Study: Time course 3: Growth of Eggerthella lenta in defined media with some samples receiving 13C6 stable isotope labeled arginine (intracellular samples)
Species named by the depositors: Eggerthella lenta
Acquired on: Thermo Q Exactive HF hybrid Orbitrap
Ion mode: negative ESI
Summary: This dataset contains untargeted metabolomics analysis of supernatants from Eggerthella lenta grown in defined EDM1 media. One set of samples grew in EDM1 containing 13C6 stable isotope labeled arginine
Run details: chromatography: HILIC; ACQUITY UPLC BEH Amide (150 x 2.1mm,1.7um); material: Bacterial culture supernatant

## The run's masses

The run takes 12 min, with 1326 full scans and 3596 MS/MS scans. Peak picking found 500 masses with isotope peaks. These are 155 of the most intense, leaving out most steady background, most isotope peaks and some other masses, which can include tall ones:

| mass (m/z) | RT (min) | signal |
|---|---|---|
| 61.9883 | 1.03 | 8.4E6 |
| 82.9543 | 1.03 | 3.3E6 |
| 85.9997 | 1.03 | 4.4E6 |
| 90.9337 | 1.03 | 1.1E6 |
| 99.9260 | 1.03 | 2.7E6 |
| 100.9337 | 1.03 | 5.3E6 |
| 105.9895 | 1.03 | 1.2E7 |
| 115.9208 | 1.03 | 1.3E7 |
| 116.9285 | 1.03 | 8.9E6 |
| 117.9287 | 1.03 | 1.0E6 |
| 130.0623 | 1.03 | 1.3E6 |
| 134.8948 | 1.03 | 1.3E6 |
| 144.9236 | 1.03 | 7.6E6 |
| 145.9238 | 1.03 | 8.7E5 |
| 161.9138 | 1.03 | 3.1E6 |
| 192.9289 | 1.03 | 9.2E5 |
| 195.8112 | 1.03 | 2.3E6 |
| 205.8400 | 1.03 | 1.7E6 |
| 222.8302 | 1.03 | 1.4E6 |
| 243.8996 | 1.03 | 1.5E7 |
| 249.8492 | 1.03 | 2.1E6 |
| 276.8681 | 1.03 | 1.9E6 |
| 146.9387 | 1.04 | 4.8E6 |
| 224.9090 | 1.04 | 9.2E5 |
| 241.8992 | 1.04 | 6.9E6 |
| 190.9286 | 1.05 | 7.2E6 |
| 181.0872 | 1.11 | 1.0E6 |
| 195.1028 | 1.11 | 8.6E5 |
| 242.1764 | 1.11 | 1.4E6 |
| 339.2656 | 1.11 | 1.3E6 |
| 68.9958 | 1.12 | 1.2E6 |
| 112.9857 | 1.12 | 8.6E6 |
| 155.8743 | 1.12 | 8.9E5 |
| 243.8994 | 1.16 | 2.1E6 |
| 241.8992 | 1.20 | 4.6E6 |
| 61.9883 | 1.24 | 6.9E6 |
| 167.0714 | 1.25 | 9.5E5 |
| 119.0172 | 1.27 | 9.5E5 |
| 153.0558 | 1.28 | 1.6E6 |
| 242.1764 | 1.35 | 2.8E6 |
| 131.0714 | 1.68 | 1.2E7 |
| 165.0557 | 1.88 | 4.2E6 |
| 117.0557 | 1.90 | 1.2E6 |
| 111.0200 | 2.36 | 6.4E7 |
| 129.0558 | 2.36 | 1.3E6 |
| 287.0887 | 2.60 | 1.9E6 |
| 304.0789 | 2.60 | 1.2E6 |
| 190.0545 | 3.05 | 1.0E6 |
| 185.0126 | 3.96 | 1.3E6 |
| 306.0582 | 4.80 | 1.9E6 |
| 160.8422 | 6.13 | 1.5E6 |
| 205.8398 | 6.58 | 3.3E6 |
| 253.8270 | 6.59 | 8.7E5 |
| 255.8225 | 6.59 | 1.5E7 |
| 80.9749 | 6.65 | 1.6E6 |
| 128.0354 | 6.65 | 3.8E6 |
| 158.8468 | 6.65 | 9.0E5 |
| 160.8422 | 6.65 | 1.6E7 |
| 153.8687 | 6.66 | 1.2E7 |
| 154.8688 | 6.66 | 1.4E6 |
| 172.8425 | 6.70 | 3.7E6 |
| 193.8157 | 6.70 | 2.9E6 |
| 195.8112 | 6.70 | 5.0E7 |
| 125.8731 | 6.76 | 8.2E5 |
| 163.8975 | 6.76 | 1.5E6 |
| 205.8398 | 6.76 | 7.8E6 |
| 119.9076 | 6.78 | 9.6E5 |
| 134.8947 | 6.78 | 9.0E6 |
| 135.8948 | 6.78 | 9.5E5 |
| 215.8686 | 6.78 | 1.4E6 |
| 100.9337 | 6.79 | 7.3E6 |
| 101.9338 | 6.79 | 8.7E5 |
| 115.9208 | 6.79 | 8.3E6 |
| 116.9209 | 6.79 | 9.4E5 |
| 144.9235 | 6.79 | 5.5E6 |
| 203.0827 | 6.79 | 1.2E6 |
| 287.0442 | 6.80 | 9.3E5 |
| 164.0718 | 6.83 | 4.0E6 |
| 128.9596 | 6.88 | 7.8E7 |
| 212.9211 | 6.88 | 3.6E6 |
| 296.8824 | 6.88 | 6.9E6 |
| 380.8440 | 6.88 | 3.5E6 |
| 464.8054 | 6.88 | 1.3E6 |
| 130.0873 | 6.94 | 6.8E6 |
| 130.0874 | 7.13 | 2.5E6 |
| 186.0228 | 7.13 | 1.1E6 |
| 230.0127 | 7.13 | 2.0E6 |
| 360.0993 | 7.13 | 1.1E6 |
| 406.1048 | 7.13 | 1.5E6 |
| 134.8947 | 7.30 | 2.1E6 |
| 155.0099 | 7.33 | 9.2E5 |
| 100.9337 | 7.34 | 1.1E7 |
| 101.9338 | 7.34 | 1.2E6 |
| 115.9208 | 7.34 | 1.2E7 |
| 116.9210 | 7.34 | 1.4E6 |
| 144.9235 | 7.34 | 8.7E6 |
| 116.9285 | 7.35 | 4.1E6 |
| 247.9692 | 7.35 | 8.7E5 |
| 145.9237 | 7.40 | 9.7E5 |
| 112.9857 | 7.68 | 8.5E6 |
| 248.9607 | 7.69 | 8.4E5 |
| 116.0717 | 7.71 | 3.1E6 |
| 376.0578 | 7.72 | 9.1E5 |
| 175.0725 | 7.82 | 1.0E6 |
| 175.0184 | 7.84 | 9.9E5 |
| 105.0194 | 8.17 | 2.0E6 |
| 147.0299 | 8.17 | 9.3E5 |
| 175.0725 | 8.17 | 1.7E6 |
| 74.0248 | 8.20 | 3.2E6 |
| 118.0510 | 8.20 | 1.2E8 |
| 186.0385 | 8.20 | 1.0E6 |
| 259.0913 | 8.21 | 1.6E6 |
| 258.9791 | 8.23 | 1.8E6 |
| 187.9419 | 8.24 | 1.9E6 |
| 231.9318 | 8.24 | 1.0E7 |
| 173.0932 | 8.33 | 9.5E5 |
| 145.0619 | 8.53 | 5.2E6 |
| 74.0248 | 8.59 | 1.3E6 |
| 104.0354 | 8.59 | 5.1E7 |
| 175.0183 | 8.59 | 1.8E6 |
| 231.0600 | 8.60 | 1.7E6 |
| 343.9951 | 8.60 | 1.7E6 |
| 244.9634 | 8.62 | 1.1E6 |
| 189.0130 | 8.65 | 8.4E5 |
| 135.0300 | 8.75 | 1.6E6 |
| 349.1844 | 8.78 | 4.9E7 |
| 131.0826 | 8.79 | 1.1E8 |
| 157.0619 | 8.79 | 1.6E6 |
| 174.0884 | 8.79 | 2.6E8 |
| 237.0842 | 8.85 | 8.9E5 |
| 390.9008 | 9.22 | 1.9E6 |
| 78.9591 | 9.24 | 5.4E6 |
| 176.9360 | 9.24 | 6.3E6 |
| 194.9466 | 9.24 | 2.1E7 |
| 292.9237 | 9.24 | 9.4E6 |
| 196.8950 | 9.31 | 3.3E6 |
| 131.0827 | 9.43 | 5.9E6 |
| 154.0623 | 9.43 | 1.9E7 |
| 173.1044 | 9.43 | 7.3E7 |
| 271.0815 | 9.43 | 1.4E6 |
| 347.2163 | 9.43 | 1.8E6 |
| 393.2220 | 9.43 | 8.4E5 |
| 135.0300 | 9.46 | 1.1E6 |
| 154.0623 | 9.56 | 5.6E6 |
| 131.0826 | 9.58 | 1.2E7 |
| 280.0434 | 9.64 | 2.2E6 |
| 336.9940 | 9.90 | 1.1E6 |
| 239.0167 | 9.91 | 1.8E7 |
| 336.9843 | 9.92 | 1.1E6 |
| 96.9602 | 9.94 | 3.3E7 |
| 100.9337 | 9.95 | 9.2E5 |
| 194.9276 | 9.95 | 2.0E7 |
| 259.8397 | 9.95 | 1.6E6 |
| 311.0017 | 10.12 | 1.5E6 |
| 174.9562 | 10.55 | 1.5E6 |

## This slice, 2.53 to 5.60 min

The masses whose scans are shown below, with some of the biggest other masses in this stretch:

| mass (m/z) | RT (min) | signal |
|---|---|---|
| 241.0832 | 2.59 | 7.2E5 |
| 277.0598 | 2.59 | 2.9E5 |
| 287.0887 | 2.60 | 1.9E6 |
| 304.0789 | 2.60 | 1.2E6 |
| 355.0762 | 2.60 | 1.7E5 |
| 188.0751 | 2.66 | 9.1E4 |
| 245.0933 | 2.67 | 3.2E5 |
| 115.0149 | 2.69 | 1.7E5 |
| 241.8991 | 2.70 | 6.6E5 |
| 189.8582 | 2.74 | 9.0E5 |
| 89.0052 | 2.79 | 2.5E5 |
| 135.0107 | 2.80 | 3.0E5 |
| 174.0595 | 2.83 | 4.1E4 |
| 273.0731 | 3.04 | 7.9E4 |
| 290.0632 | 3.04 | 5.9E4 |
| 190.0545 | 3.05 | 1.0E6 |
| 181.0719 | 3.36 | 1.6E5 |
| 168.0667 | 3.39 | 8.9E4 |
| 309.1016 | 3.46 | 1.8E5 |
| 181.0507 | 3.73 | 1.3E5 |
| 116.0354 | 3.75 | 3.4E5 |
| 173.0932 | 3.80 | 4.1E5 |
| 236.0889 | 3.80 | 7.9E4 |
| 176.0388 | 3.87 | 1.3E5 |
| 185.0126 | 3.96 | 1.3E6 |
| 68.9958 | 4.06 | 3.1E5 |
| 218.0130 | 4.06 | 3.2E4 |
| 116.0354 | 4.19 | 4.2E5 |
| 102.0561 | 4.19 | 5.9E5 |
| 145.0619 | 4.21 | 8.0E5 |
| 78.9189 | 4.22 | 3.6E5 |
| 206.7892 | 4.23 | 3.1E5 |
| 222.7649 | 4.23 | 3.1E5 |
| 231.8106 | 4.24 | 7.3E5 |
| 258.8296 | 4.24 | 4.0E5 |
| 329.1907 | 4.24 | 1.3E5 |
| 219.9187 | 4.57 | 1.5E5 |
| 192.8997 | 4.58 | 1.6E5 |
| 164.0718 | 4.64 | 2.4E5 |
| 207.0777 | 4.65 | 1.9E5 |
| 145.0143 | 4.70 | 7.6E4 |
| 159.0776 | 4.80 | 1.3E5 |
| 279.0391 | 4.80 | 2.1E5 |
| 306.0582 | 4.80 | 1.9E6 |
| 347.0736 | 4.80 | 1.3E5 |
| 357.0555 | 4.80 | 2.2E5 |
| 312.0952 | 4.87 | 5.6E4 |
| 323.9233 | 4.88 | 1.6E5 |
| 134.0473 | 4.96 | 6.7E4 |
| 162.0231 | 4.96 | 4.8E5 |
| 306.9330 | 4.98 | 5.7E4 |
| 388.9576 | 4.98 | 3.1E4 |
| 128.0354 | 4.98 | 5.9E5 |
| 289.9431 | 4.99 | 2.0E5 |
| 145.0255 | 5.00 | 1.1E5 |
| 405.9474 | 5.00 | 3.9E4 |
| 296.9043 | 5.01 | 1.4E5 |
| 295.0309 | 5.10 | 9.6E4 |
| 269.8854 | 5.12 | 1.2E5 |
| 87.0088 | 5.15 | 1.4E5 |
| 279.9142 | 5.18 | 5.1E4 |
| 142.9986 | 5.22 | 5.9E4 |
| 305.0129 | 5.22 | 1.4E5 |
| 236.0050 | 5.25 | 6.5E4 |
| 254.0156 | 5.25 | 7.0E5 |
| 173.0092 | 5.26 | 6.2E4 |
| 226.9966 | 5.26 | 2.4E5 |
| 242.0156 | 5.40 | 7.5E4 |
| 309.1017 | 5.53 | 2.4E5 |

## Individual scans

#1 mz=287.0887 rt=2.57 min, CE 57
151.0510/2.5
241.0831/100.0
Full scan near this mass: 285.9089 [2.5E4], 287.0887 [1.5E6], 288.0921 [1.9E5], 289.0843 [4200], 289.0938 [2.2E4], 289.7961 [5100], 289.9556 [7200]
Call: The ion is C11H15N2O7-. Confidence 1.00.
Annotated peaks: 241.0831 = C10H13N2O5- loss of CH2O2

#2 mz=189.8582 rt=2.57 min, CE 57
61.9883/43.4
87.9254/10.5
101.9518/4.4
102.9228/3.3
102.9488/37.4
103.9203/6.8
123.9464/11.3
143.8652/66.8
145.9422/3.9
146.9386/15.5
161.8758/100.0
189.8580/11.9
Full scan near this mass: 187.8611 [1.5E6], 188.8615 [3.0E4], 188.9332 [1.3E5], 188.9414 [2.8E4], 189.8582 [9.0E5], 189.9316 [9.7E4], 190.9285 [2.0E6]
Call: Reads as inorganic or metal-containing ion. Confidence 0.80.

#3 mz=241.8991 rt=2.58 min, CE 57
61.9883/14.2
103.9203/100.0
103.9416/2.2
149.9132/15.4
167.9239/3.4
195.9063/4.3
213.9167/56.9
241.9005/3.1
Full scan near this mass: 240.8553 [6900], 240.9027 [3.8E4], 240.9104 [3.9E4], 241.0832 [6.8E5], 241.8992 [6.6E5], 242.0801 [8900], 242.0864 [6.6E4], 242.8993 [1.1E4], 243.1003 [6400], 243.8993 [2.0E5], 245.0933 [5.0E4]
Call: Reads as inorganic or metal-containing ion. Confidence 0.80.

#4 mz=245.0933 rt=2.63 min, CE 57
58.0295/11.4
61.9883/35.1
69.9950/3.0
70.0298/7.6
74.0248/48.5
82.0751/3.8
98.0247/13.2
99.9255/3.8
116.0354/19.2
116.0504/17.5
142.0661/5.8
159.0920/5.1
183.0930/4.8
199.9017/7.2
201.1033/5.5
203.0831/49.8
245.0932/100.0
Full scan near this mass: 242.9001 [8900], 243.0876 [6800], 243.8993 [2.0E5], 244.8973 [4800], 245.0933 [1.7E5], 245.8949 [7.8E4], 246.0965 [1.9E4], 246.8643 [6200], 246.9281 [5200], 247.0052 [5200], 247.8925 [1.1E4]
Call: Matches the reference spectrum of N-Acetyltryptophan. Formula C13H14N2O3, ion [M-H]-, structure N(C(C)=O)C(Cc1c[nH]c2ccccc12)C(=O)O.
Annotated peaks: 58.0295 = C2H4NO-; 70.0298 = C3H4NO-; 74.0248 = C2H4NO2- glycinate; 98.0247 = C4H4NO2-; 116.0354 = C4H6NO3- (piece *C(NC(C)=O)C(=O)O); 116.0504 = C8H6N- (piece *c1c[nH]c2ccccc12); 142.0661 = C10H8N-; 159.0920 = C10H11N2- loss of C3H2O3; 183.0930 = C12H11N2- loss of CH2O3; 201.1033 = C12H13N2O- loss of CO2; 203.0831 = C11H11N2O2- loss of C2H2O; 245.0932 = C13H13N2O3- (precursor)

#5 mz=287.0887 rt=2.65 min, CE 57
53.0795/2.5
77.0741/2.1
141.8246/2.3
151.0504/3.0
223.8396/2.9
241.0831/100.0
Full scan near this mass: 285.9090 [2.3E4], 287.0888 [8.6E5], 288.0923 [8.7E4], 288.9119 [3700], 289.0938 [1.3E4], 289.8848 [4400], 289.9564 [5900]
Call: The ion is C11H15N2O7-. Confidence 1.00.
Annotated peaks: 241.0831 = C10H13N2O5- loss of CH2O2

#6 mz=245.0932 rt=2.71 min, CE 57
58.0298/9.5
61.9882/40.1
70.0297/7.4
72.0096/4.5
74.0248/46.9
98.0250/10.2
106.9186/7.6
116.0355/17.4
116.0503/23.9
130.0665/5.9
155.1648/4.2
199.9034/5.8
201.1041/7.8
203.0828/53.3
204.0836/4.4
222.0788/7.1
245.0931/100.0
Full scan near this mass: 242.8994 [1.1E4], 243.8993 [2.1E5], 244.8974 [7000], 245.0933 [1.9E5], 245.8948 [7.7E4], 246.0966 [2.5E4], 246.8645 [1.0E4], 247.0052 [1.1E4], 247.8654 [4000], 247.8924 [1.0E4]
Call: Level 3: C13H14N2O3 | [M-H]- | N-Acetyltryptophan or isomer | CC(=O)NC(Cc1c[nH]c2ccccc12)C(=O)O.
Annotated peaks: 58.0298 = C2H4NO-; 70.0297 = C3H4NO-; 72.0096 = C2H2NO2-; 74.0248 = C2H4NO2-; 98.0250 = C4H4NO2-; 116.0355 = C4H6NO3-; 116.0503 = C8H6N-; 130.0665 = C9H8N-; 201.1041 = C12H13N2O- loss of CO2; 203.0828 = C11H11N2O2- loss of C2H2O; 245.0931 = C13H13N2O3- (precursor)

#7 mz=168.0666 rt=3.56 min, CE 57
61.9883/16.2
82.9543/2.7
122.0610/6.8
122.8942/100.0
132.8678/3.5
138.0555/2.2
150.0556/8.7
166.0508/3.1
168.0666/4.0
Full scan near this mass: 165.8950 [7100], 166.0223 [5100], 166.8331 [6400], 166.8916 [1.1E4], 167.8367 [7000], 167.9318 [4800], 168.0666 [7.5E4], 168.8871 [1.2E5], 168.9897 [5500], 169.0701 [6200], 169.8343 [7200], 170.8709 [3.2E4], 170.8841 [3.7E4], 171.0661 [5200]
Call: The ion is C8H10NO3-. Some main peaks are unassigned, so the spectrum may be mixed.

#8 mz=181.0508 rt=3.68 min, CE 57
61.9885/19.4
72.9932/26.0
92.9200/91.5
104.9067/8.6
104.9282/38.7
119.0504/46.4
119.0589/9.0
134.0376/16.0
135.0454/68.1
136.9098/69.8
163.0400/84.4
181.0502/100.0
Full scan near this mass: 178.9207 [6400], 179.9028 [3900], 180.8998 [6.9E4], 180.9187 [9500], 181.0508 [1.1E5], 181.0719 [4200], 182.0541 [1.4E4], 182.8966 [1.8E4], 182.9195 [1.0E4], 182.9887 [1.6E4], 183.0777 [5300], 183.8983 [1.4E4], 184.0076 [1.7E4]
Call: The ion is C9H9O4-. Confidence 1.00.
Annotated peaks: 72.9932 = C2HO3-; 119.0504 = C8H7O- loss of CH2O3; 134.0376 = C8H6O2-•; 135.0454 = C8H7O2- loss of CH2O2; 163.0400 = C9H7O3- loss of H2O; 181.0502 = C9H9O4- (precursor)

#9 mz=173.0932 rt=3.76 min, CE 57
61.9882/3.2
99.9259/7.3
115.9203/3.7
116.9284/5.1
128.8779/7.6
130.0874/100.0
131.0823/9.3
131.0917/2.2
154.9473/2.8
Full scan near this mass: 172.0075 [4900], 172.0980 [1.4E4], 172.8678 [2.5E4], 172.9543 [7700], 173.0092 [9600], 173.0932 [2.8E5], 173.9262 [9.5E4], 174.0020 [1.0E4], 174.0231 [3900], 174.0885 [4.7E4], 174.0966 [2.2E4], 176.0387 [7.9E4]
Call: Likely formula C7H14N2O3 ([M-H]-, ion C7H13N2O3-). Confidence 0.98. Likely class: Carboxylic acids and derivatives.
Annotated peaks: 130.0874 = C6H12NO2- loss of HNCO; 131.0823 = C5H11N2O2- loss of C2H2O

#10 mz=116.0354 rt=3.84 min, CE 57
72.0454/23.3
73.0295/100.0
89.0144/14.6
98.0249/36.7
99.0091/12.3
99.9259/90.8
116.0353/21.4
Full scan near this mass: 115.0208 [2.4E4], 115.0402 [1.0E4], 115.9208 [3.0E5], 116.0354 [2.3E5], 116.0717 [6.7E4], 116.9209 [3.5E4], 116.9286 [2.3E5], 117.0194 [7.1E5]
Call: The ion is C4H6NO3-. Confidence 1.00.
Annotated peaks: 72.0454 = C3H6NO- loss of CO2; 73.0295 = C3H5O2- loss of HNCO; 98.0249 = C4H4NO2- loss of H2O; 99.0091 = C4H3O3- loss of NH3; 116.0353 = C4H6NO3- (precursor)

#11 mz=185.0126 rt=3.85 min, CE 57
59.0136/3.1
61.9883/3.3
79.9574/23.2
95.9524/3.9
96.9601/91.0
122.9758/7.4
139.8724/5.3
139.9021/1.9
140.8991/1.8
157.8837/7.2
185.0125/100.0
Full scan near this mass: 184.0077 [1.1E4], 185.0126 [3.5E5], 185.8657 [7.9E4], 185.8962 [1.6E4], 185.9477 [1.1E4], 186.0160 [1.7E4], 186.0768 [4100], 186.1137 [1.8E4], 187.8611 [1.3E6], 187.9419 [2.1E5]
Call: Likely formula C4H10O6S ([M-H]-, ion C4H9O6S-). Confidence 1.00. Likely class: Organic sulfuric acids and derivatives.
Annotated peaks: 96.9601 = HO4S- loss of C4H8O2; 122.9758 = C2H3O4S- loss of C2H6O2; 185.0125 = C4H9O6S- (precursor)
Possible structures for C4H10O6S [M-H]- (probability): 2-(2-hydroxyethoxy)ethyl hydrogen sulfate, O=S(=O)(O)OCCOCCO (in silico) 0.20; something else 0.80

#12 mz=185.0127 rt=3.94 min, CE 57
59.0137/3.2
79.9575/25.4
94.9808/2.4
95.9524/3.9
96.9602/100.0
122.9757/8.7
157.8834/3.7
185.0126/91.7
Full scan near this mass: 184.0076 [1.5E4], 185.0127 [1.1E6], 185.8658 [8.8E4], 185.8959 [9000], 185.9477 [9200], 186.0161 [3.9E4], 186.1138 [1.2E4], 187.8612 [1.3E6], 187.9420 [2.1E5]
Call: Likely formula C4H10O6S ([M-H]-, ion C4H9O6S-). Confidence 1.00.
Annotated peaks: 96.9602 = HO4S- loss of C4H8O2; 122.9757 = C2H3O4S- loss of C2H6O2; 185.0126 = C4H9O6S- (precursor)
Possible structures for C4H10O6S [M-H]- (probability): 2-(2-hydroxyethoxy)ethyl hydrogen sulfate, O=S(=O)(O)OCCOCCO (in silico) 0.20; something else 0.80

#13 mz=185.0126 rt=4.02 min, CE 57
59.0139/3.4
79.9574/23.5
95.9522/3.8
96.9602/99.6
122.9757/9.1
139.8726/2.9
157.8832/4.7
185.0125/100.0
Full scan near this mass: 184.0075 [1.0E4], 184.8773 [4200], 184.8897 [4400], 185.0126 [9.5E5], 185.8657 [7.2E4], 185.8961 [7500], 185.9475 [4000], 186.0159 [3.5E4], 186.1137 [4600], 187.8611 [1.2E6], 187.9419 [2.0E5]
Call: Likely formula C4H10O6S ([M-H]-, ion C4H9O6S-). Confidence 1.00.
Annotated peaks: 96.9602 = HO4S- loss of C4H8O2; 122.9757 = C2H3O4S- loss of C2H6O2; 185.0125 = C4H9O6S- (precursor)
Possible structures for C4H10O6S [M-H]- (probability): 2-(2-hydroxyethoxy)ethyl hydrogen sulfate, O=S(=O)(O)OCCOCCO (in silico) 0.20; something else 0.80

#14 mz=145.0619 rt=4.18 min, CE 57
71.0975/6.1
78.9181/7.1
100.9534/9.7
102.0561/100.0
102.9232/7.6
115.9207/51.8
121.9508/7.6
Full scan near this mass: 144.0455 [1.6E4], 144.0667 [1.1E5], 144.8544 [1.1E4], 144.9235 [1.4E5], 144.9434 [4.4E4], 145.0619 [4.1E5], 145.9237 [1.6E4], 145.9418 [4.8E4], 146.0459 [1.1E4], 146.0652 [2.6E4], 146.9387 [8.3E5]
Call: Likely formula C5H10N2O3 ([M-H]-, ion C5H9N2O3-). Confidence 0.94.
Annotated peaks: 102.0561 = C4H8NO2- loss of HNCO
Possible structures for C5H10N2O3 [M-H]- (probability): 4-Ureido-butyric acid, NC(=O)NCCCC(=O)O 0.18; 2-(carbamoylamino)butanoic acid, CCC(NC(N)=O)C(=O)O 0.04; something else 0.78

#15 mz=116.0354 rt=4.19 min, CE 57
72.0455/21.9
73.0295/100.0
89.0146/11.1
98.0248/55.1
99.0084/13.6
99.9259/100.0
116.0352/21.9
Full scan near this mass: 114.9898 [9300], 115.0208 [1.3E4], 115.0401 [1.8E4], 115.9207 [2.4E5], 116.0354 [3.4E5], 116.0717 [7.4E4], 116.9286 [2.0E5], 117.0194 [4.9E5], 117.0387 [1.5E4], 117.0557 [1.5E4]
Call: The ion is C4H6NO3-. Confidence 1.00.
Annotated peaks: 72.0455 = C3H6NO- loss of CO2; 73.0295 = C3H5O2- loss of HNCO; 98.0248 = C4H4NO2- loss of H2O; 99.0084 = C4H3O3- loss of NH3; 116.0352 = C4H6NO3- (precursor)

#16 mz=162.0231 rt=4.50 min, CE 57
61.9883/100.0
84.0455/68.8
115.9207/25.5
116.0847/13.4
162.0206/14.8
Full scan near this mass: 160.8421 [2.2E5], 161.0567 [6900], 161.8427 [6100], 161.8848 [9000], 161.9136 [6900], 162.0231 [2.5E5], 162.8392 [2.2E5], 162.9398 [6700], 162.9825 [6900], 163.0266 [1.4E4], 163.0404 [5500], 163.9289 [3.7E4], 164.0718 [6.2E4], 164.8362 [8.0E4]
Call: The ion is C5H8NO3S-. Confidence 0.99.
Annotated peaks: 84.0455 = C4H6NO- loss of CH2O2S

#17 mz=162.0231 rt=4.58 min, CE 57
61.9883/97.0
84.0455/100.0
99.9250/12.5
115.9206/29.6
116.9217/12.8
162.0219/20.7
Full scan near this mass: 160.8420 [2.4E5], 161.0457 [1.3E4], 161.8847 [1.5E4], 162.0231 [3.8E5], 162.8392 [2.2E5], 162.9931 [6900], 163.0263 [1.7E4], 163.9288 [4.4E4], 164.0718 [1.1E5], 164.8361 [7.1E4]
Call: The ion is C5H8NO3S-. Confidence 0.99. Likely class: Carboxylic acids and derivatives.
Annotated peaks: 84.0455 = C4H6NO- loss of CH2O2S; 162.0219 = C5H8NO3S- (precursor)

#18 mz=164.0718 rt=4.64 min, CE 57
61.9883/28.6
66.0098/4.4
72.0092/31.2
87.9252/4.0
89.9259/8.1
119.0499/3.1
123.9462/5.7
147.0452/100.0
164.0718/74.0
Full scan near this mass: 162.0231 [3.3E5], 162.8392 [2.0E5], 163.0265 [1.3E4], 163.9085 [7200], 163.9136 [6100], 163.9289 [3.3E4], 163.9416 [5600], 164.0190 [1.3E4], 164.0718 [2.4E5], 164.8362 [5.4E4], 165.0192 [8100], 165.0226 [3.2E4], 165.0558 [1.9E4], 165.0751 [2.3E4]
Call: The ion is C9H10NO2-. Confidence 0.98.
Annotated peaks: 72.0092 = C2H2NO2- loss of C7H8; 147.0452 = C9H7O2- loss of NH3; 164.0718 = C9H10NO2- (precursor)

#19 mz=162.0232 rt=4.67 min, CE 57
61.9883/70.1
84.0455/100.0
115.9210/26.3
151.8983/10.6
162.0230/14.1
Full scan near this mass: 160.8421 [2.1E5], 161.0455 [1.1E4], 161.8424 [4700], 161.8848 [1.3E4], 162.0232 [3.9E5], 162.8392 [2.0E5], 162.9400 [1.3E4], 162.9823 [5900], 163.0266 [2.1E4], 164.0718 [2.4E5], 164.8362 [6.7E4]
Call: The ion is C5H8NO3S-. Confidence 0.99.
Annotated peaks: 84.0455 = C4H6NO- loss of CH2O2S; 162.0230 = C5H8NO3S- (precursor)

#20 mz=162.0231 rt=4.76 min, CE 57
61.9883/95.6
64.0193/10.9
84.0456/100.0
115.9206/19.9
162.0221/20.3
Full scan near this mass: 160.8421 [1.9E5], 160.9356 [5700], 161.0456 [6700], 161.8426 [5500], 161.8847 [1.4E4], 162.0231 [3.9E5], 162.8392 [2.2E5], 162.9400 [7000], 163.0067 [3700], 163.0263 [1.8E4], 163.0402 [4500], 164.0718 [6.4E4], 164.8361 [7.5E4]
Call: The ion is C5H8NO3S-. Confidence 0.99.
Annotated peaks: 64.0193 = C4H2N-; 84.0456 = C4H6NO- loss of CH2O2S; 162.0221 = C5H8NO3S- (precursor)

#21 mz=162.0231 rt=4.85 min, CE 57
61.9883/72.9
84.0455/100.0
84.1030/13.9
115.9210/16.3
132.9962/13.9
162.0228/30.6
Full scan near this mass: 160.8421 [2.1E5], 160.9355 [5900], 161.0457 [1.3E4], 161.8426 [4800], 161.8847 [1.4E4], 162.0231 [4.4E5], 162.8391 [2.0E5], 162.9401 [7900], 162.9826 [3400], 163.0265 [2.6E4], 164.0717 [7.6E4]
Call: The ion is C5H8NO3S-. Confidence 0.99. Likely class: Carboxylic acids and derivatives.
Annotated peaks: 84.0455 = C4H6NO- loss of CH2O2S; 132.9962 = C4H5O3S- loss of CH3N; 162.0228 = C5H8NO3S- (precursor)

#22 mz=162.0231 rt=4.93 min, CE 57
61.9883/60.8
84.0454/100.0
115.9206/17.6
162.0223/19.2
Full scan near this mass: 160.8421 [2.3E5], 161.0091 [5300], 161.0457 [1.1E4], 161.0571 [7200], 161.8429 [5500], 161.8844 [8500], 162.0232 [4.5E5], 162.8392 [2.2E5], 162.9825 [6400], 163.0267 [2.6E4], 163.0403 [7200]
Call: The ion is C5H8NO3S-. Confidence 0.99.
Annotated peaks: 84.0454 = C4H6NO- loss of CH2O2S; 162.0223 = C5H8NO3S- (precursor)

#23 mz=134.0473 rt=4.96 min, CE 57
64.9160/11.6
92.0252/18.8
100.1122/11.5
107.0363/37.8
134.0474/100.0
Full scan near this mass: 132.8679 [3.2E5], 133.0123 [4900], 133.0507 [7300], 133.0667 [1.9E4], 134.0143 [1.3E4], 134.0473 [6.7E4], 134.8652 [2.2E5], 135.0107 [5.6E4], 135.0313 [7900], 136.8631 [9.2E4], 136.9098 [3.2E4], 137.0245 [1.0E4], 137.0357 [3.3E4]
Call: The ion is C5H4N5-. Confidence 1.00.
Annotated peaks: 92.0252 = C4H2N3- loss of CH2N2; 107.0363 = C4H3N4- loss of HCN; 134.0474 = C5H4N5- (precursor)

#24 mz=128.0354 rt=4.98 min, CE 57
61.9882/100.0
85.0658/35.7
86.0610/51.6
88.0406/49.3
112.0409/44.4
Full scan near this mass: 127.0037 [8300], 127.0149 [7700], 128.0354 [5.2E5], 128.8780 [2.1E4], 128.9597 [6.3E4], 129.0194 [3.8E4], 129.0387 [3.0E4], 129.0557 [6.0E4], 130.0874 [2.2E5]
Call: The ion is C5H6NO3-. Confidence 0.97.

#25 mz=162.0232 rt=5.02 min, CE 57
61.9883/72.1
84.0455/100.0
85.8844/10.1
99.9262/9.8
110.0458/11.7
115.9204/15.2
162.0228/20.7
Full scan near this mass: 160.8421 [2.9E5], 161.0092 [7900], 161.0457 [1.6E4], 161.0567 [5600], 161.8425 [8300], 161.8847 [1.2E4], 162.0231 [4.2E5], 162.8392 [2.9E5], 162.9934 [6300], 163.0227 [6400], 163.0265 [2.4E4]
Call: The ion is C5H8NO3S-. Confidence 0.99. Likely class: Carboxylic acids and derivatives.
Annotated peaks: 84.0455 = C4H6NO- loss of CH2O2S; 162.0228 = C5H8NO3S- (precursor)

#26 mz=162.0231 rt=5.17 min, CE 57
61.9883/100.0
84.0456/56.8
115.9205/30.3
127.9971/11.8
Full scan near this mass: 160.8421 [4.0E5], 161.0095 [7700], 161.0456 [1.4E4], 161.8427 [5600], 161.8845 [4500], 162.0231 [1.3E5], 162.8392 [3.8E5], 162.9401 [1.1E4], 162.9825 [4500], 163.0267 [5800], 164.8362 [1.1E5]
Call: The ion is C5H8NO3S-. Confidence 0.99.
Annotated peaks: 84.0456 = C4H6NO- loss of CH2O2S

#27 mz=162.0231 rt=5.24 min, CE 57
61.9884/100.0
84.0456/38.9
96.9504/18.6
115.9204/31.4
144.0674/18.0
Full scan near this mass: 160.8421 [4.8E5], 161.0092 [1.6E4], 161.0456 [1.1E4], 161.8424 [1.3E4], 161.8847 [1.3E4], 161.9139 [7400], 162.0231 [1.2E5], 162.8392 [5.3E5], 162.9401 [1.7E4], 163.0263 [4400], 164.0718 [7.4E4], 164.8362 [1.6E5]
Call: The ion is C5H8NO3S-. Confidence 0.99.
Annotated peaks: 84.0456 = C4H6NO- loss of CH2O2S

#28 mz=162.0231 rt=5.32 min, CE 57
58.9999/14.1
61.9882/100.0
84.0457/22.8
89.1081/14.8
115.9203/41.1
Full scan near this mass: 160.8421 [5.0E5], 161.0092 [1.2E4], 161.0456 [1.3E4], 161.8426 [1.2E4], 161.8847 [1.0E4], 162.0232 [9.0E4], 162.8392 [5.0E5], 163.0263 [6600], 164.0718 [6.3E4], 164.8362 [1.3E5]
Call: The ion is C5H8NO3S-. Confidence 0.99.
Annotated peaks: 84.0457 = C4H6NO- loss of CH2O2S

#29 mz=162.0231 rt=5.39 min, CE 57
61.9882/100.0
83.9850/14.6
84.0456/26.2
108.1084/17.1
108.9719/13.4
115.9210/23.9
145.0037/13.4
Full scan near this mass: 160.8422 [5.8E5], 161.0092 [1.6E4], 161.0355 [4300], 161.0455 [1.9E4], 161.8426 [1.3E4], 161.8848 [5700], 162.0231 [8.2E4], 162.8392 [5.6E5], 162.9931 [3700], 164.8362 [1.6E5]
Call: The ion is C5H8NO3S-. Confidence 0.99.
Annotated peaks: 83.9850 = C3O3-•; 84.0456 = C4H6NO- loss of CH2O2S

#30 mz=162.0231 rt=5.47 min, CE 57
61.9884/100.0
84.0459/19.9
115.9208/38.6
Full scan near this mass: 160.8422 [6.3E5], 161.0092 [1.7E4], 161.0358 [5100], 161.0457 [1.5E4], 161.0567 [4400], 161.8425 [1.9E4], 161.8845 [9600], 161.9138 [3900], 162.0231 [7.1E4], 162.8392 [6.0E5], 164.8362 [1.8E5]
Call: The ion is C5H8NO3S-. Confidence 0.99.
Annotated peaks: 84.0459 = C4H6NO- loss of CH2O2S

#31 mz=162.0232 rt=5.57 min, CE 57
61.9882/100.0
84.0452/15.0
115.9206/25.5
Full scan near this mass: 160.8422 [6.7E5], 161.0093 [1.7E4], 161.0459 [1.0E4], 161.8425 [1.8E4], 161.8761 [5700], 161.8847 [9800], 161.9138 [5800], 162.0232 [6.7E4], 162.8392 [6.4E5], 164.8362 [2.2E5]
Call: The ion is C5H8NO3S-. Confidence 0.99.
Annotated peaks: 84.0452 = C4H6NO- loss of CH2O2S

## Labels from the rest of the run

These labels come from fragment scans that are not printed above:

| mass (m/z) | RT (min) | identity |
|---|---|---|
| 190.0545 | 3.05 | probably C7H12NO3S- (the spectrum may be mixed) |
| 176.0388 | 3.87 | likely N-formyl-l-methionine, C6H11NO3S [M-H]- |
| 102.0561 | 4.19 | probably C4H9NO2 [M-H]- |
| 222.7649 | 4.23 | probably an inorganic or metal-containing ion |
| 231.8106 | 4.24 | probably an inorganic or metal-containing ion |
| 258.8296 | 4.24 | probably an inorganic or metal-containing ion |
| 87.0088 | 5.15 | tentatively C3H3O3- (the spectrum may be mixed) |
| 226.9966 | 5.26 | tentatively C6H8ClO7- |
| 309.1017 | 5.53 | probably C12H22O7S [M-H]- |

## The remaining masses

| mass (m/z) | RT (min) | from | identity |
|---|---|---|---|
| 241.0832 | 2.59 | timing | probably [M-H]- of the molecule that gives 287.0887 (C10H14N2O5) |
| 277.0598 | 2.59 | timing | probably [M+Cl]- of the molecule that gives 287.0887 (C10H14N2O5) |
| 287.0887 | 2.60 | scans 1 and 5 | C11H15N2O7-, which with 241.0832, 277.0598, 304.0789 and 355.0762 fits [M+HCOO]- of C10H14N2O5 |
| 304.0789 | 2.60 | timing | probably [M+NO3]- of the molecule that gives 287.0887 (C10H14N2O5) |
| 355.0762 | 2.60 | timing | probably [M+HCOO+HCOONa]- of the molecule that gives 287.0887 (C10H14N2O5) |
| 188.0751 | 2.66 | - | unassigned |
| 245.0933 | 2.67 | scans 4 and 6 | putatively N-Acetyltryptophan, C13H14N2O3 [M-H]- |
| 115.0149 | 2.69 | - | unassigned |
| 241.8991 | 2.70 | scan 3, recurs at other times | probably an inorganic or metal-containing ion (perhaps background, or a peak's tail) |
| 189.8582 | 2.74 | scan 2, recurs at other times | probably an inorganic or metal-containing ion (perhaps background, or a peak's tail) |
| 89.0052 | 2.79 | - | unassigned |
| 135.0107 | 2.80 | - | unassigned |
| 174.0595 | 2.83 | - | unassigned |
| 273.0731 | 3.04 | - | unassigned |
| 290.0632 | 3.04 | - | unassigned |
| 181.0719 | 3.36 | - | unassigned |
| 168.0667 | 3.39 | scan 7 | probably C8H10NO3- (the spectrum may be mixed) |
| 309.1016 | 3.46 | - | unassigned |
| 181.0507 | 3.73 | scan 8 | C9H9O4- |
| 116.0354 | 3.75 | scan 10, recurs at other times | C4H6NO3- (perhaps background, or a peak's tail) |
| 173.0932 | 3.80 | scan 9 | probably C7H14N2O3 [M-H]- |
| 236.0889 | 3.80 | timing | probably [M+NO3]- of the molecule that gives 173.0932 (C7H14N2O3) |
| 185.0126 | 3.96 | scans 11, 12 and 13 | probably C4H10O6S [M-H]- |
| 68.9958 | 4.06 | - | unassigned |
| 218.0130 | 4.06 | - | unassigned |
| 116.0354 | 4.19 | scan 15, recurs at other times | C4H6NO3- (perhaps background, or a peak's tail) |
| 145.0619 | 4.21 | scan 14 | probably C5H10N2O3 [M-H]- |
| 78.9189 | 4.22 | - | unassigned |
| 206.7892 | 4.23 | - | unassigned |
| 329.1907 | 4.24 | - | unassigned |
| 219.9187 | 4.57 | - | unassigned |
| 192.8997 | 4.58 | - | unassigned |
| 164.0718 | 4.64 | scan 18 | C9H10NO2- |
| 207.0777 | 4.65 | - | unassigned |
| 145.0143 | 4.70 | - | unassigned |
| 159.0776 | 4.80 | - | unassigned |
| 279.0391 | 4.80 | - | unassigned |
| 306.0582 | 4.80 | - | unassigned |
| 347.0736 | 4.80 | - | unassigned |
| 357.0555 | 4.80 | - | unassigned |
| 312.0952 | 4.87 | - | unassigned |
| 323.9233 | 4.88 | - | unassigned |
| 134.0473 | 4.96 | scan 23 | C5H4N5- |
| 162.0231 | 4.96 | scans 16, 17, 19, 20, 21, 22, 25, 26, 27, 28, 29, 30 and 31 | C5H8NO3S- |
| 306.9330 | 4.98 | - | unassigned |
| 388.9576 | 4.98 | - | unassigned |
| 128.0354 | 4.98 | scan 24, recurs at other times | C5H6NO3- (perhaps background, or a peak's tail) |
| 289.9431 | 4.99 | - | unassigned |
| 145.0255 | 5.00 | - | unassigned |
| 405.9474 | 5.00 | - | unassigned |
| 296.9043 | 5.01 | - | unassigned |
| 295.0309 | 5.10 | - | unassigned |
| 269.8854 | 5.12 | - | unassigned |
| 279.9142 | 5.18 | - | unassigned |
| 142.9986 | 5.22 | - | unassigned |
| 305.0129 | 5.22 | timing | probably [M+CF3COO]- of the molecule that gives 226.9966 (tentatively C6H8O7) |
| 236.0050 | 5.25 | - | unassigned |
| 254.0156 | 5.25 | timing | probably [M+NO3]- of the molecule that gives 226.9966 (tentatively C6H8O7) |
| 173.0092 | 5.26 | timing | probably [M-H-H2O]- of the molecule that gives 226.9966 (tentatively C6H8O7) |
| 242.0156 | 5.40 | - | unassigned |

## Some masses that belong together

- At 2.60 min, 5 masses probably come from one molecule, C10H14N2O5: 287.0887 [M+HCOO]-, 241.0832 [M-H]-, 277.0598 [M+Cl]-, 304.0789 [M+NO3]- and 355.0762 [M+HCOO+HCOONa]-.
- At 3.80 min, 2 masses probably come from one molecule, C7H14N2O3: 173.0932 [M-H]- and 236.0889 [M+NO3]-.
- At 5.26 min, 4 masses probably come from one molecule, C6H8O7: 226.9966 [M+Cl]-, 254.0156 [M+NO3]-, 305.0129 [M+CF3COO]- and 173.0092 [M-H-H2O]-.